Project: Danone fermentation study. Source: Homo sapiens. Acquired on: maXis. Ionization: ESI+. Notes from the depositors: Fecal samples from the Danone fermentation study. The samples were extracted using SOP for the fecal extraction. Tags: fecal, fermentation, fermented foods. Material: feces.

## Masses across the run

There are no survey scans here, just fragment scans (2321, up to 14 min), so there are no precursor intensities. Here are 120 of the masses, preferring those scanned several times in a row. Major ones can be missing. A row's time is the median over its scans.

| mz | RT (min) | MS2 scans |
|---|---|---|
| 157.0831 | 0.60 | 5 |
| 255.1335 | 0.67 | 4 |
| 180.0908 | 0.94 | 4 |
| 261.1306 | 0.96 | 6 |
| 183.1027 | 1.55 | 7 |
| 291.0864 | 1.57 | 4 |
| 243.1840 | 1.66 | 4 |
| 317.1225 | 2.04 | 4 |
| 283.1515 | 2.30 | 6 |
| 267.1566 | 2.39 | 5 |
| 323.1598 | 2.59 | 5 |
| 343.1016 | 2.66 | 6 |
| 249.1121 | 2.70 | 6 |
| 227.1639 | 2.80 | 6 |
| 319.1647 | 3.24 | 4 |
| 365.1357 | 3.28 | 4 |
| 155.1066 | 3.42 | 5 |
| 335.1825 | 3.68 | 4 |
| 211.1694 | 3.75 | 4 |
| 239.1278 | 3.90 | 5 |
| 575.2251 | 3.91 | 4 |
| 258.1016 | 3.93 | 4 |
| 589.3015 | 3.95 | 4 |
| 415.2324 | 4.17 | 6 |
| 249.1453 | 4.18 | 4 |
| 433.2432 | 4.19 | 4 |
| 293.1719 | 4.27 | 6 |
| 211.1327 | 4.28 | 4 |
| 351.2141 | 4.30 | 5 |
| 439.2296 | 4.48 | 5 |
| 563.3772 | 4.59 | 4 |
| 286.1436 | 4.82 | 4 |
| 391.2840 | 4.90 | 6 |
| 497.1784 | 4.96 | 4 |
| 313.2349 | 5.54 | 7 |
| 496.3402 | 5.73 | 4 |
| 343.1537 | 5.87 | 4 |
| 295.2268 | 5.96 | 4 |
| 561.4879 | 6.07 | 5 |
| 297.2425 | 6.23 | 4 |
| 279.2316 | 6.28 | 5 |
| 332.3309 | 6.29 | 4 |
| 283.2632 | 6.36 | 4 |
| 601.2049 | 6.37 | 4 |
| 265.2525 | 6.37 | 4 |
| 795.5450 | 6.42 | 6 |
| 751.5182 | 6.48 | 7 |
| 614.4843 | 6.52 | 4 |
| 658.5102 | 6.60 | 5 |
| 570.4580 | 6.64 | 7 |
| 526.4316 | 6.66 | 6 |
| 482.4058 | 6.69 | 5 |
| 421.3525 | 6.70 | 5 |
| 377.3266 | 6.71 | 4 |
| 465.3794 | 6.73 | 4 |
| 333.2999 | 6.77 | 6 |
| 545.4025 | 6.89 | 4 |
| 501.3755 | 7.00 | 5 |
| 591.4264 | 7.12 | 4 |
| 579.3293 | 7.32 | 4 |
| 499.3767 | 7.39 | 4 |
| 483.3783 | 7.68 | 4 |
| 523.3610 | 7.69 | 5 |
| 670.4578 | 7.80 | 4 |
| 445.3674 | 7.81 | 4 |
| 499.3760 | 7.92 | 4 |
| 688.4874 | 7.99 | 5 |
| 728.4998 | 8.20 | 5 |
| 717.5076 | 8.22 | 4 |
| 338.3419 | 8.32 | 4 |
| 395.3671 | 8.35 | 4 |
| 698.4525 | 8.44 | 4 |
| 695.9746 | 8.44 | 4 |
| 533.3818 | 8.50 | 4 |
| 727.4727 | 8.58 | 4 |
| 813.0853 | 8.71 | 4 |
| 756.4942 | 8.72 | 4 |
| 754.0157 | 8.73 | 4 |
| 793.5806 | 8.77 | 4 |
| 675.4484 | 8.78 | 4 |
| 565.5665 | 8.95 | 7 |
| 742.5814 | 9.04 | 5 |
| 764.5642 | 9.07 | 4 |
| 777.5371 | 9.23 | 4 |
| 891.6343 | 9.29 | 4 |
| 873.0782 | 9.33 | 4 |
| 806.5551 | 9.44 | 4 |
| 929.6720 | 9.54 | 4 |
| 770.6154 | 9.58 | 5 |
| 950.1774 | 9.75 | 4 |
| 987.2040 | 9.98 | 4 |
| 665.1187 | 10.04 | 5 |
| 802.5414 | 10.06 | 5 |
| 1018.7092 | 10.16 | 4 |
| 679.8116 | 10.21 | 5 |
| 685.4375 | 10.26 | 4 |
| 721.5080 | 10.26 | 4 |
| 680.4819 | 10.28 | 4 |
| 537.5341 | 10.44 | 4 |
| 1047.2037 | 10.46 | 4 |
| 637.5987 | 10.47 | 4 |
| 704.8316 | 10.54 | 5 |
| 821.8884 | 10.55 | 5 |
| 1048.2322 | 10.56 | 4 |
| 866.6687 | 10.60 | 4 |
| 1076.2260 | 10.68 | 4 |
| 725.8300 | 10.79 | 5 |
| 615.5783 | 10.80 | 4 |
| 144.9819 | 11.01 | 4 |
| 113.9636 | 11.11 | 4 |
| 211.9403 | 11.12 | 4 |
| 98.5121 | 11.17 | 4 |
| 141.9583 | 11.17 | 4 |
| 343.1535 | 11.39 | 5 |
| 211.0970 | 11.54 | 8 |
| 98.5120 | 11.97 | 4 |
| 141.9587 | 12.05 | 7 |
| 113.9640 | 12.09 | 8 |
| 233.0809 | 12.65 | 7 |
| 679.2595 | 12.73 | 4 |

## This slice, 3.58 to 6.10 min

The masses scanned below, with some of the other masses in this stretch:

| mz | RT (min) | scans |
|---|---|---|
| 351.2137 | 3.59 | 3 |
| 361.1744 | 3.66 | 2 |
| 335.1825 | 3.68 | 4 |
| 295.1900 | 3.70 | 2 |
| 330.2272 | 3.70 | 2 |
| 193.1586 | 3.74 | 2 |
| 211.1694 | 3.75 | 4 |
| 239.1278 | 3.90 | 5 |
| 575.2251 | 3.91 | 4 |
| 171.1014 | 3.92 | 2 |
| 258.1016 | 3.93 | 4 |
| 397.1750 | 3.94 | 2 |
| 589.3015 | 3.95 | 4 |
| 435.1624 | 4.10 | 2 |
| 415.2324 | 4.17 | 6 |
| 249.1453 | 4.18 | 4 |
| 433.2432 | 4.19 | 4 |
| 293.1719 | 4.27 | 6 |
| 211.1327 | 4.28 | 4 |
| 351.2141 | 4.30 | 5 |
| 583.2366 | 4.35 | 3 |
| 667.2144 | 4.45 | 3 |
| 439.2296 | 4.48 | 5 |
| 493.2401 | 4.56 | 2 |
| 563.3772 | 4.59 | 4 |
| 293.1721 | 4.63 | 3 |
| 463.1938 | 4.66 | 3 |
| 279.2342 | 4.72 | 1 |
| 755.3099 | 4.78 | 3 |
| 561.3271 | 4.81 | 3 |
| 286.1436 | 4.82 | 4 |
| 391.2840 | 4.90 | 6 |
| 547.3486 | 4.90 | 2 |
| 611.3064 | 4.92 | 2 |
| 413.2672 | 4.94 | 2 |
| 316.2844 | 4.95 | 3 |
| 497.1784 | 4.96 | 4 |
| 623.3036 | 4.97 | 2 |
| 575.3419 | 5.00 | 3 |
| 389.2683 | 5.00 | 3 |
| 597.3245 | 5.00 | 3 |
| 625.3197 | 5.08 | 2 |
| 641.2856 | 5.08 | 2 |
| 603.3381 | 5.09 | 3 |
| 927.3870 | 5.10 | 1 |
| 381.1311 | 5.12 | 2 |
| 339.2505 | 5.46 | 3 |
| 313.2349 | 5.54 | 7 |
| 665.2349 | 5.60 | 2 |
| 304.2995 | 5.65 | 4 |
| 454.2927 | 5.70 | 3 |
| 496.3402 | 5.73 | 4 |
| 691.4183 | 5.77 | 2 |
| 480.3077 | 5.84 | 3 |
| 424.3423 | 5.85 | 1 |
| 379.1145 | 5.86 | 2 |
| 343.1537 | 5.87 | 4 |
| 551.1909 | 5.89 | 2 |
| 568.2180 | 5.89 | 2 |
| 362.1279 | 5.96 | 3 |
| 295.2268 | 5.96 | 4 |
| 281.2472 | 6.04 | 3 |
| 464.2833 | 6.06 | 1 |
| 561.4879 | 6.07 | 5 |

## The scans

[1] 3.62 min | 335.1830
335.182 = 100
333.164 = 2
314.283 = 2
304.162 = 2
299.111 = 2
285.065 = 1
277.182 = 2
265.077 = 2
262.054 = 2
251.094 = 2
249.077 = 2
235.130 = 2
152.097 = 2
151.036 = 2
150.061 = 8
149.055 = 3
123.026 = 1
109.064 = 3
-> Best ion formula, uncertain: C17H28NaO5+. Another ion of the same compound would help confirm this.

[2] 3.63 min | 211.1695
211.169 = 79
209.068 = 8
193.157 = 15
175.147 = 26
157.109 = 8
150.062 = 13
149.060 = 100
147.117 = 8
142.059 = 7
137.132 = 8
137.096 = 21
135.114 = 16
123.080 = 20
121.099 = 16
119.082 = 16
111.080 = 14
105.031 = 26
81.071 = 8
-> Composition C13H23O2+; not identified further.

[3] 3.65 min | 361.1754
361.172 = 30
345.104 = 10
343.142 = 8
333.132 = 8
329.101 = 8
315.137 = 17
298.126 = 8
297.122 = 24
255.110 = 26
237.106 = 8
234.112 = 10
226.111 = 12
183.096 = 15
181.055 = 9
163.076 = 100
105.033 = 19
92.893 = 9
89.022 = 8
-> Best ion formula, uncertain: C19H25N2O5+.
Peak assignments:
105.033 C7H5O+
163.076 C10H11O2+ (C9H14N2O3 lost)
226.111 C14H14N2O+•
234.112 C13H16NO3+ (C6H9NO2 lost)
255.110 C12H17NO5+•
297.122 C17H17N2O3+
361.172 C19H25N2O5+ (precursor)

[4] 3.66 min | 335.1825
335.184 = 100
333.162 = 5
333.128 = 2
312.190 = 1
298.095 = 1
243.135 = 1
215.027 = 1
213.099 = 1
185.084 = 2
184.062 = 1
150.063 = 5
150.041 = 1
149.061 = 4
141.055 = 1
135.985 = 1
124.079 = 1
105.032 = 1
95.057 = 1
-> Best ion formula, uncertain: C17H28NaO5+. Another ion of the same compound would help confirm this.

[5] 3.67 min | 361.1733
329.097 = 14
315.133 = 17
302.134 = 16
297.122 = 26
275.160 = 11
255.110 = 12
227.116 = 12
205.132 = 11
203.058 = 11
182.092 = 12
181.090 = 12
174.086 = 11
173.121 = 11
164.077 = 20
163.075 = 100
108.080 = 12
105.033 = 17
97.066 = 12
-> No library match. Formula: undetermined. By mass alone: 174.086 C6H12N3O3+, 108.080 C7H10N+.

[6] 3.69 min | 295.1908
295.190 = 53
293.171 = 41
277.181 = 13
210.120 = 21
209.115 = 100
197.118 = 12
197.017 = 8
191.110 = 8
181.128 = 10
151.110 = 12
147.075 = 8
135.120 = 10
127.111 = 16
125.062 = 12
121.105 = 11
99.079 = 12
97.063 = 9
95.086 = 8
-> Best ion formula, uncertain: C17H27O4+.

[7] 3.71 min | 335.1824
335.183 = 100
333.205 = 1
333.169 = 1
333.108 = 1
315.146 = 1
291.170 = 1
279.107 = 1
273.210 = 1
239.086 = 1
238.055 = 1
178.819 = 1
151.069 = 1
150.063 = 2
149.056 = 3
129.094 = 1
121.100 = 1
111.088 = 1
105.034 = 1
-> Best ion formula, uncertain: C17H28NaO5+. Another ion of the same compound would help confirm this.

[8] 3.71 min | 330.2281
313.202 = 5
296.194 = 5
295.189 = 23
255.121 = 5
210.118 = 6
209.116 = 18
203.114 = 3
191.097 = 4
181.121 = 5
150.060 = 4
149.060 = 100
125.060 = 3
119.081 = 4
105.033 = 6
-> Best ion formula, uncertain: C17H32NO5+. A better scan would help confirm this.
Peak assignments:
105.033 C7H5O+
149.060 C9H9O2+
295.189 C17H27O4+ (H2O + NH3 lost)
313.202 C17H29O5+ (NH3 lost)

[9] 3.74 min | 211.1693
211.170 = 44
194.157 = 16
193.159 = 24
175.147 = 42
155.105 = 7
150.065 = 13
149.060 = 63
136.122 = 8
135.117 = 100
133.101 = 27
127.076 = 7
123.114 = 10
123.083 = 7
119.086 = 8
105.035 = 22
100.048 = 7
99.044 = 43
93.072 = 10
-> C13H23O2+; most likely C13H22O2 as [M+H]+. No structure assigned. A better scan would help confirm this.
Peak assignments:
99.044 C5H7O2+ (C8H16 lost)
127.076 C7H11O2+ (C6H12 lost)
133.101 C10H13+
135.117 C10H15+ (C3H8O2 lost)
193.159 C13H21O+ (H2O lost)
211.170 C13H23O2+ (precursor)

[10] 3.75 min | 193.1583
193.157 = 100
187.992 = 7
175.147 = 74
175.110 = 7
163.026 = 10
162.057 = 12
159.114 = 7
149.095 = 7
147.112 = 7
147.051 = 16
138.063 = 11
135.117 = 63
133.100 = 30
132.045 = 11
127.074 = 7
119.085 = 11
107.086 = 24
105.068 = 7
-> Elutes with scan 9, and the two masses fit one molecule, C13H22O2, as [M+H]+ there and [M+H-H2O]+ here. Going by this scan only: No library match. Formula: undetermined. Mass differences fit H2O to 175.147. By mass alone: 135.117 C10H15+, 119.085 C9H11+, 107.086 C8H11+.

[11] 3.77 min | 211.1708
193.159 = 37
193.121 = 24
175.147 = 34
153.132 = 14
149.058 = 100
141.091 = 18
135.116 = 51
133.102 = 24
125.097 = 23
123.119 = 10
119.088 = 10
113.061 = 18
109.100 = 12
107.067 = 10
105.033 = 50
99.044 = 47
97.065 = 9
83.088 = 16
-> C13H23O2+; most likely C13H22O2 as [M+H]+. No structure assigned.

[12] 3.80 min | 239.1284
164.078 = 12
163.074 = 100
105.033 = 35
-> C13H19O4+; most likely C13H18O4 as [M+H]+. No structure assigned. A better scan would help confirm this.
Ranked candidates for C13H18O4 [M+H]+:
1-(2-hydroxypropoxy)propan-2-yl benzoate, CC(O)COCC(C)OC(=O)c1ccccc1 (17%)
1-(1-hydroxypropan-2-yloxy)propan-2-yl benzoate, CC(CO)OCC(C)OC(=O)c1ccccc1 (8%)
2-(2-hydroxypropoxy)propyl benzoate, CC(O)COC(C)COC(=O)c1ccccc1 (8%)
3-(3-hydroxypropoxy)propyl benzoate, O=C(OCCCOCCCO)c1ccccc1 (5%)
2-(1-hydroxypropan-2-yloxy)propyl benzoate, CC(CO)OC(C)COC(=O)c1ccccc1 (4%)
none of these (58%)
Peak assignments:
105.033 C7H5O+ (C6H14O3 lost)
163.074 C10H11O2+ (C3H8O2 lost)

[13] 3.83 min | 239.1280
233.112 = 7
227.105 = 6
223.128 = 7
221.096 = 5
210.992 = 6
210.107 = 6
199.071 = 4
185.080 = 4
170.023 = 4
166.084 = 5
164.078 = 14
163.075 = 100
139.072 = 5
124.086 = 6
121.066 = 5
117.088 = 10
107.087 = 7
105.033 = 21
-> C13H19O4+; most likely C13H18O4 as [M+H]+. No structure assigned. Class: Benzene and substituted derivatives.
Ranked candidates for C13H18O4 [M+H]+:
1-(2-hydroxypropoxy)propan-2-yl benzoate, CC(O)COCC(C)OC(=O)c1ccccc1 (21%)
1-(1-hydroxypropan-2-yloxy)propan-2-yl benzoate, CC(CO)OCC(C)OC(=O)c1ccccc1 (7%)
none of these (72%)
Peak assignments:
105.033 C7H5O+ (C6H14O3 lost)
163.075 C10H11O2+ (C3H8O2 lost)

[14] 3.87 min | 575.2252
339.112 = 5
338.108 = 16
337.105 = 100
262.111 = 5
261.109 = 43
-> Best ion formula, uncertain: C31H36NaO9+.
Peak assignments:
261.109 C13H18NaO4+
337.105 C18H18NaO5+

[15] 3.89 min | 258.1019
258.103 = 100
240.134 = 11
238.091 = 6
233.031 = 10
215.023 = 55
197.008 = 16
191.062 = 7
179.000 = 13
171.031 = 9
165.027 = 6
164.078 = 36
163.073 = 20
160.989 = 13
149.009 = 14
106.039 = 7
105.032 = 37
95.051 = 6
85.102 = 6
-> Reads as calcium adduct ion (CaC10H20NO4+).

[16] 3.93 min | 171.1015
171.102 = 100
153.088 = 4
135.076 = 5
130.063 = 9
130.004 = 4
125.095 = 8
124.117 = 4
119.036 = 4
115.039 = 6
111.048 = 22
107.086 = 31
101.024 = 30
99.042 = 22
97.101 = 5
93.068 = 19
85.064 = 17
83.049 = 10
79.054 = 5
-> Composition C9H15O3+; not identified further. A better scan would help confirm this.

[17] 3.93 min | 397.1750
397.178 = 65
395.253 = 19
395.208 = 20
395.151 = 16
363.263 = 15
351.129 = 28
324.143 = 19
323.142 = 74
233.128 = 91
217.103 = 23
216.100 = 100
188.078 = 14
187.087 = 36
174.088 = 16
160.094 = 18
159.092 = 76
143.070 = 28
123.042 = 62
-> C22H25N2O5+; most likely C22H24N2O5 as [M+H]+. No structure assigned.
Ranked candidates for C22H24N2O5 [M+H]+:
CCOC(=O)C(Cc1cc2ccccc2[nH]1)NC(=O)CCc1ccc(O)c(O)c1 (37%)
CCOC(=O)C(Cn1ccc2ccccc21)NC(=O)CCc1ccc(O)c(O)c1 (11%)
none of these (52%)
Peak assignments:
143.070 C7H11O3+
159.092 C10H11N2+
187.087 C11H11N2O+
233.128 C13H17N2O2+ (C9H8O3 lost)
397.178 C22H25N2O5+ (precursor)

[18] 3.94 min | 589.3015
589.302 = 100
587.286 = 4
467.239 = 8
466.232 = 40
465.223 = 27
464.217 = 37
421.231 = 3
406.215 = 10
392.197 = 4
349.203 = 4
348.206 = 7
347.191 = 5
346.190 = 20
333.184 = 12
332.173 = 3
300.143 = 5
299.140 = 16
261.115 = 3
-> C33H41N4O6+; most likely C33H40N4O6 as [M+H]+. No structure assigned. Class: Tetrapyrroles and derivatives.
Ranked candidates for C33H40N4O6 [M+H]+:
CC=C1C(=CC2=NC(=Cc3[nH]c(CC4NC(=O)C(CC)=C4C)c(C)c3CCC(=O)O)C(CCC(=O)O)=C2C)NC(=O)C1C (in silico) (13%)
none of these (87%)
Peak assignments:
299.140 C17H19N2O3+
346.190 C22H24N3O+
348.206 C22H26N3O+
392.197 C23H26N3O3+ (C10H15NO3 lost)
421.231 C22H33N2O6+ (C11H8N2 lost)
464.217 C26H30N3O5+ (C7H11NO lost)
466.232 C26H32N3O5+ (C7H9NO lost)
589.302 C33H41N4O6+ (precursor)

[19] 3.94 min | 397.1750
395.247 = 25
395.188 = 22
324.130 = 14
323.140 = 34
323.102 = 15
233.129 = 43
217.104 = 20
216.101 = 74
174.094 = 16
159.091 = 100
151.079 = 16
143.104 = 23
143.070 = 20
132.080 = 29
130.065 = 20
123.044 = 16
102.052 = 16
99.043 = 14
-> C22H25N2O5+; most likely C22H24N2O5 as [M+H]+. No structure assigned.
Ranked candidates for C22H24N2O5 [M+H]+:
CCOC(=O)C(Cc1cc2ccccc2[nH]1)NC(=O)CCc1ccc(O)c(O)c1 (21%)
COc1ccc(OC)c(C2CC(c3ccc(C)cc3)=NN2C(=O)CCC(=O)O)c1 (8%)
COc1cccc(C2CC(c3ccc(C)cc3)=NN2C(=O)CCC(=O)O)c1OC (5%)
none of these (66%)
Peak assignments:
99.043 C5H7O2+
123.044 C7H7O2+
130.065 C9H8N+
132.080 C9H10N+
143.070 C7H11O3+
159.091 C10H11N2+
216.101 C13H14NO2+ (C9H11NO3 lost)
233.129 C13H17N2O2+ (C9H8O3 lost)
323.102 C18H15N2O4+ (C4H10O lost)
323.140 C19H19N2O3+ (C3H6O2 lost)

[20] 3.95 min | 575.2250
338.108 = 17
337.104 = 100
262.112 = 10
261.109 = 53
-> Best ion formula, uncertain: C31H36NaO9+.
Peak assignments:
261.109 C13H18NaO4+
337.104 C18H18NaO5+

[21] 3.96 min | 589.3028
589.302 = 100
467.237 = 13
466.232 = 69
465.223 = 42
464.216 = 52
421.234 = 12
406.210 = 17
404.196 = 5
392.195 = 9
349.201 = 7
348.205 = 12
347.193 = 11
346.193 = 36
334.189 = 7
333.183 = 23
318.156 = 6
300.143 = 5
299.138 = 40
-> C33H41N4O6+; most likely C33H40N4O6 as [M+H]+. No structure assigned. Class: Tetrapyrroles and derivatives.
Ranked candidates for C33H40N4O6 [M+H]+:
CC=C1C(=CC2=NC(=Cc3[nH]c(CC4NC(=O)C(CC)=C4C)c(C)c3CCC(=O)O)C(CCC(=O)O)=C2C)NC(=O)C1C (in silico) (13%)
none of these (87%)
Peak assignments:
299.138 C17H19N2O3+
333.183 C18H25N2O4+
346.193 C22H24N3O+
404.196 C24H26N3O3+ (C9H15NO3 lost)
421.234 C22H33N2O6+ (C11H8N2 lost)
464.216 C26H30N3O5+ (C7H11NO lost)
466.232 C26H32N3O5+ (C7H9NO lost)
589.302 C33H41N4O6+ (precursor)

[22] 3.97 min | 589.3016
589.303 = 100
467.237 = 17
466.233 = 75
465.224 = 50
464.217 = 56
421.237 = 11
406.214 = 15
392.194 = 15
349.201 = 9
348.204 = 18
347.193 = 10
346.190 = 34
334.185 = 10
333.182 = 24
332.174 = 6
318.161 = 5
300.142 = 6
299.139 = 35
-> C33H41N4O6+; most likely C33H40N4O6 as [M+H]+. No structure assigned. Class: Tetrapyrroles and derivatives.
Ranked candidates for C33H40N4O6 [M+H]+:
CC=C1C(=CC2=NC(=Cc3[nH]c(CC4NC(=O)C(CC)=C4C)c(C)c3CCC(=O)O)C(CCC(=O)O)=C2C)NC(=O)C1C (in silico) (13%)
none of these (87%)
Peak assignments:
299.139 C17H19N2O3+
332.174 C21H22N3O+
333.182 C18H25N2O4+
346.190 C22H24N3O+
348.204 C19H28N2O4+•
392.194 C20H28N2O6+•
464.217 C26H30N3O5+ (C7H11NO lost)
465.224 C26H31N3O5+•
466.233 C26H32N3O5+ (C7H9NO lost)
589.303 C33H41N4O6+ (precursor)

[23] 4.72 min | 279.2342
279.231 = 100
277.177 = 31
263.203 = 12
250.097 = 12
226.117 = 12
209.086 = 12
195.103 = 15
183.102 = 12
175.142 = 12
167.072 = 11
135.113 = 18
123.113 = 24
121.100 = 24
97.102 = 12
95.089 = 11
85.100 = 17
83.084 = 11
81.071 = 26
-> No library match. Formula: undetermined. By mass alone: 97.102 C7H13+, 81.071 C6H9+.

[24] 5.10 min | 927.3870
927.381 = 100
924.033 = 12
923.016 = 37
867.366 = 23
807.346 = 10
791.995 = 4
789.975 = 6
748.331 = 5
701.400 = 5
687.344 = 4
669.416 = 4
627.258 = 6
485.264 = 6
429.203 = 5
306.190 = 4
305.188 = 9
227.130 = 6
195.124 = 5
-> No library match. Formula: undetermined. Mass differences fit C2H4O2 to 867.366.

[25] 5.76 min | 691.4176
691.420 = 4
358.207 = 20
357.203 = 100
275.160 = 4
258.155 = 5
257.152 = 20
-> Best ion formula, uncertain: C40H60NaO8+.
Peak assignments:
257.152 C15H22NaO2+
357.203 C20H30NaO4+
691.420 C40H60NaO8+ (precursor)

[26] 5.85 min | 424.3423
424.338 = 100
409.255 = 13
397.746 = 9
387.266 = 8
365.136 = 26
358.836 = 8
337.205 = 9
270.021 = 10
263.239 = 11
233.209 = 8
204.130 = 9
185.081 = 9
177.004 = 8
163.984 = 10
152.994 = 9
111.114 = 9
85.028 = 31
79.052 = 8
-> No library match. Formula: undetermined. By mass alone: 85.028 C4H5O2+.

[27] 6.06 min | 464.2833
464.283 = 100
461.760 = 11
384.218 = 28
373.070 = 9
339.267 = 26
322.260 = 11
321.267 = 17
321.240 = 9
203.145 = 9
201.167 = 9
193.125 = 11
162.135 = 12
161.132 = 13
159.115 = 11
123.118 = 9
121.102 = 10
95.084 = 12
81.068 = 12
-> Best ion formula, uncertain: C26H42NO4S+.

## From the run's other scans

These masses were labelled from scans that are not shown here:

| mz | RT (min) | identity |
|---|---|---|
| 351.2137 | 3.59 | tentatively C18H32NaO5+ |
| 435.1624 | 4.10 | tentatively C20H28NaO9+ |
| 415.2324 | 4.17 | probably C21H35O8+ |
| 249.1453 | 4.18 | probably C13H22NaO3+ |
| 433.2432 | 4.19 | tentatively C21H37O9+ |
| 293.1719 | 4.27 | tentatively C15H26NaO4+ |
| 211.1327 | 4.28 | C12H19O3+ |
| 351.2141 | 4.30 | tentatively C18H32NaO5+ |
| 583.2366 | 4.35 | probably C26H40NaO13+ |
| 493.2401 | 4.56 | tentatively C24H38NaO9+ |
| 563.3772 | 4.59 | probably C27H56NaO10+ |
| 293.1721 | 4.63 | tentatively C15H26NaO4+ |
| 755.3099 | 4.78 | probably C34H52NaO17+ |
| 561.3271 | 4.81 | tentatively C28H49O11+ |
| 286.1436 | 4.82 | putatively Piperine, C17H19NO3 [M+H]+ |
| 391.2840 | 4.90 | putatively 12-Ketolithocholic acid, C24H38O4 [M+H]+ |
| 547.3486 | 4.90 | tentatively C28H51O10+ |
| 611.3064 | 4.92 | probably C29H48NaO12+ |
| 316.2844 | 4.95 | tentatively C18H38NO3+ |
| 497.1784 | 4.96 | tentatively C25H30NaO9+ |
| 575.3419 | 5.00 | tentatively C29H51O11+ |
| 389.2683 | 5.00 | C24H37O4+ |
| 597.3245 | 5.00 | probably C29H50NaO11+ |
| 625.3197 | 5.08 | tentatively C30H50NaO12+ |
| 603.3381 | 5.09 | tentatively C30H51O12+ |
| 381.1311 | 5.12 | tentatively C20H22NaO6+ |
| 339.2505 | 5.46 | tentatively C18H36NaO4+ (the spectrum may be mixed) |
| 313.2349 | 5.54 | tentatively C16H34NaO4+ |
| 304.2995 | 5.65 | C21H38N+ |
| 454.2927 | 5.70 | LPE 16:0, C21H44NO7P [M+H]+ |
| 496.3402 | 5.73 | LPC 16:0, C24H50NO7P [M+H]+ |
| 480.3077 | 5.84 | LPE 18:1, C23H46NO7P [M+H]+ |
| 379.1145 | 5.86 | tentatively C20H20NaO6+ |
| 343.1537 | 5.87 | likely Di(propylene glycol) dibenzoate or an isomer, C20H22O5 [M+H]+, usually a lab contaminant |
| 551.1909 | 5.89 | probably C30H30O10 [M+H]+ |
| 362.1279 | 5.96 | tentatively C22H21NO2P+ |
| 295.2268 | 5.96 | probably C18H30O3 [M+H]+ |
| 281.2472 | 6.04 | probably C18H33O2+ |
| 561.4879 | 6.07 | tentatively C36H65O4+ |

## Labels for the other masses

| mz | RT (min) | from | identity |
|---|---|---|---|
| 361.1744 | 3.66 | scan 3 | tentatively C19H25N2O5+ |
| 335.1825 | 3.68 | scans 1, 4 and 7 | tentatively C17H28NaO5+ |
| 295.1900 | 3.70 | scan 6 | tentatively C17H27O4+ |
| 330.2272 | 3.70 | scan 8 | tentatively C17H32NO5+ |
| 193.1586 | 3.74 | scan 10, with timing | probably [M+H-H2O]+ of the molecule that gives 211.1694 (C13H22O2) |
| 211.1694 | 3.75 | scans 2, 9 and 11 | probably C13H22O2 [M+H]+ |
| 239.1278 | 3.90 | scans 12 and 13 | probably C13H18O4 [M+H]+ |
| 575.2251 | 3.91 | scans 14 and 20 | tentatively C31H36NaO9+ |
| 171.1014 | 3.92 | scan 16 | probably C9H15O3+ |
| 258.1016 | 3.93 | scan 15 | probably a calcium adduct ion |
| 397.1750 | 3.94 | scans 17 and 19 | probably C22H24N2O5 [M+H]+ |
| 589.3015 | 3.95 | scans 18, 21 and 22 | probably C33H40N4O6 [M+H]+ |
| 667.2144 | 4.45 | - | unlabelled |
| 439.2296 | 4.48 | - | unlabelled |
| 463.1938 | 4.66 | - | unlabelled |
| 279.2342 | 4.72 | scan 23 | unlabelled |
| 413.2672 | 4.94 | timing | probably [M+Na]+ of the molecule that gives 391.2840 (putatively 12-Ketolithocholic acid) |
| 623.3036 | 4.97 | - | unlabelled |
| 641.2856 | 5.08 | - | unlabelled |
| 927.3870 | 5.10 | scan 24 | unlabelled |
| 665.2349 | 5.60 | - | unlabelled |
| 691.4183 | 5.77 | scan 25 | tentatively C40H60NaO8+ |
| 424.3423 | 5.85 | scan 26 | unlabelled |
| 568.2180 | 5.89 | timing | probably [M+NH4]+ of the molecule that gives 551.1909 (C30H30O10) |
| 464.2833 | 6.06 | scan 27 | tentatively C26H42NO4S+ |

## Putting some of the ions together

- At 3.75 min, 2 masses probably come from one molecule, C13H22O2: 211.1694 [M+H]+ and 193.1586 [M+H-H2O]+.
- At 4.90 min, 2 masses probably come from one molecule, putatively 12-Ketolithocholic acid (C24H38O4): 391.2840 [M+H]+ and 413.2672 [M+Na]+.
- At 5.89 min, 2 masses probably come from one molecule, C30H30O10: 551.1909 [M+H]+ and 568.2180 [M+NH4]+.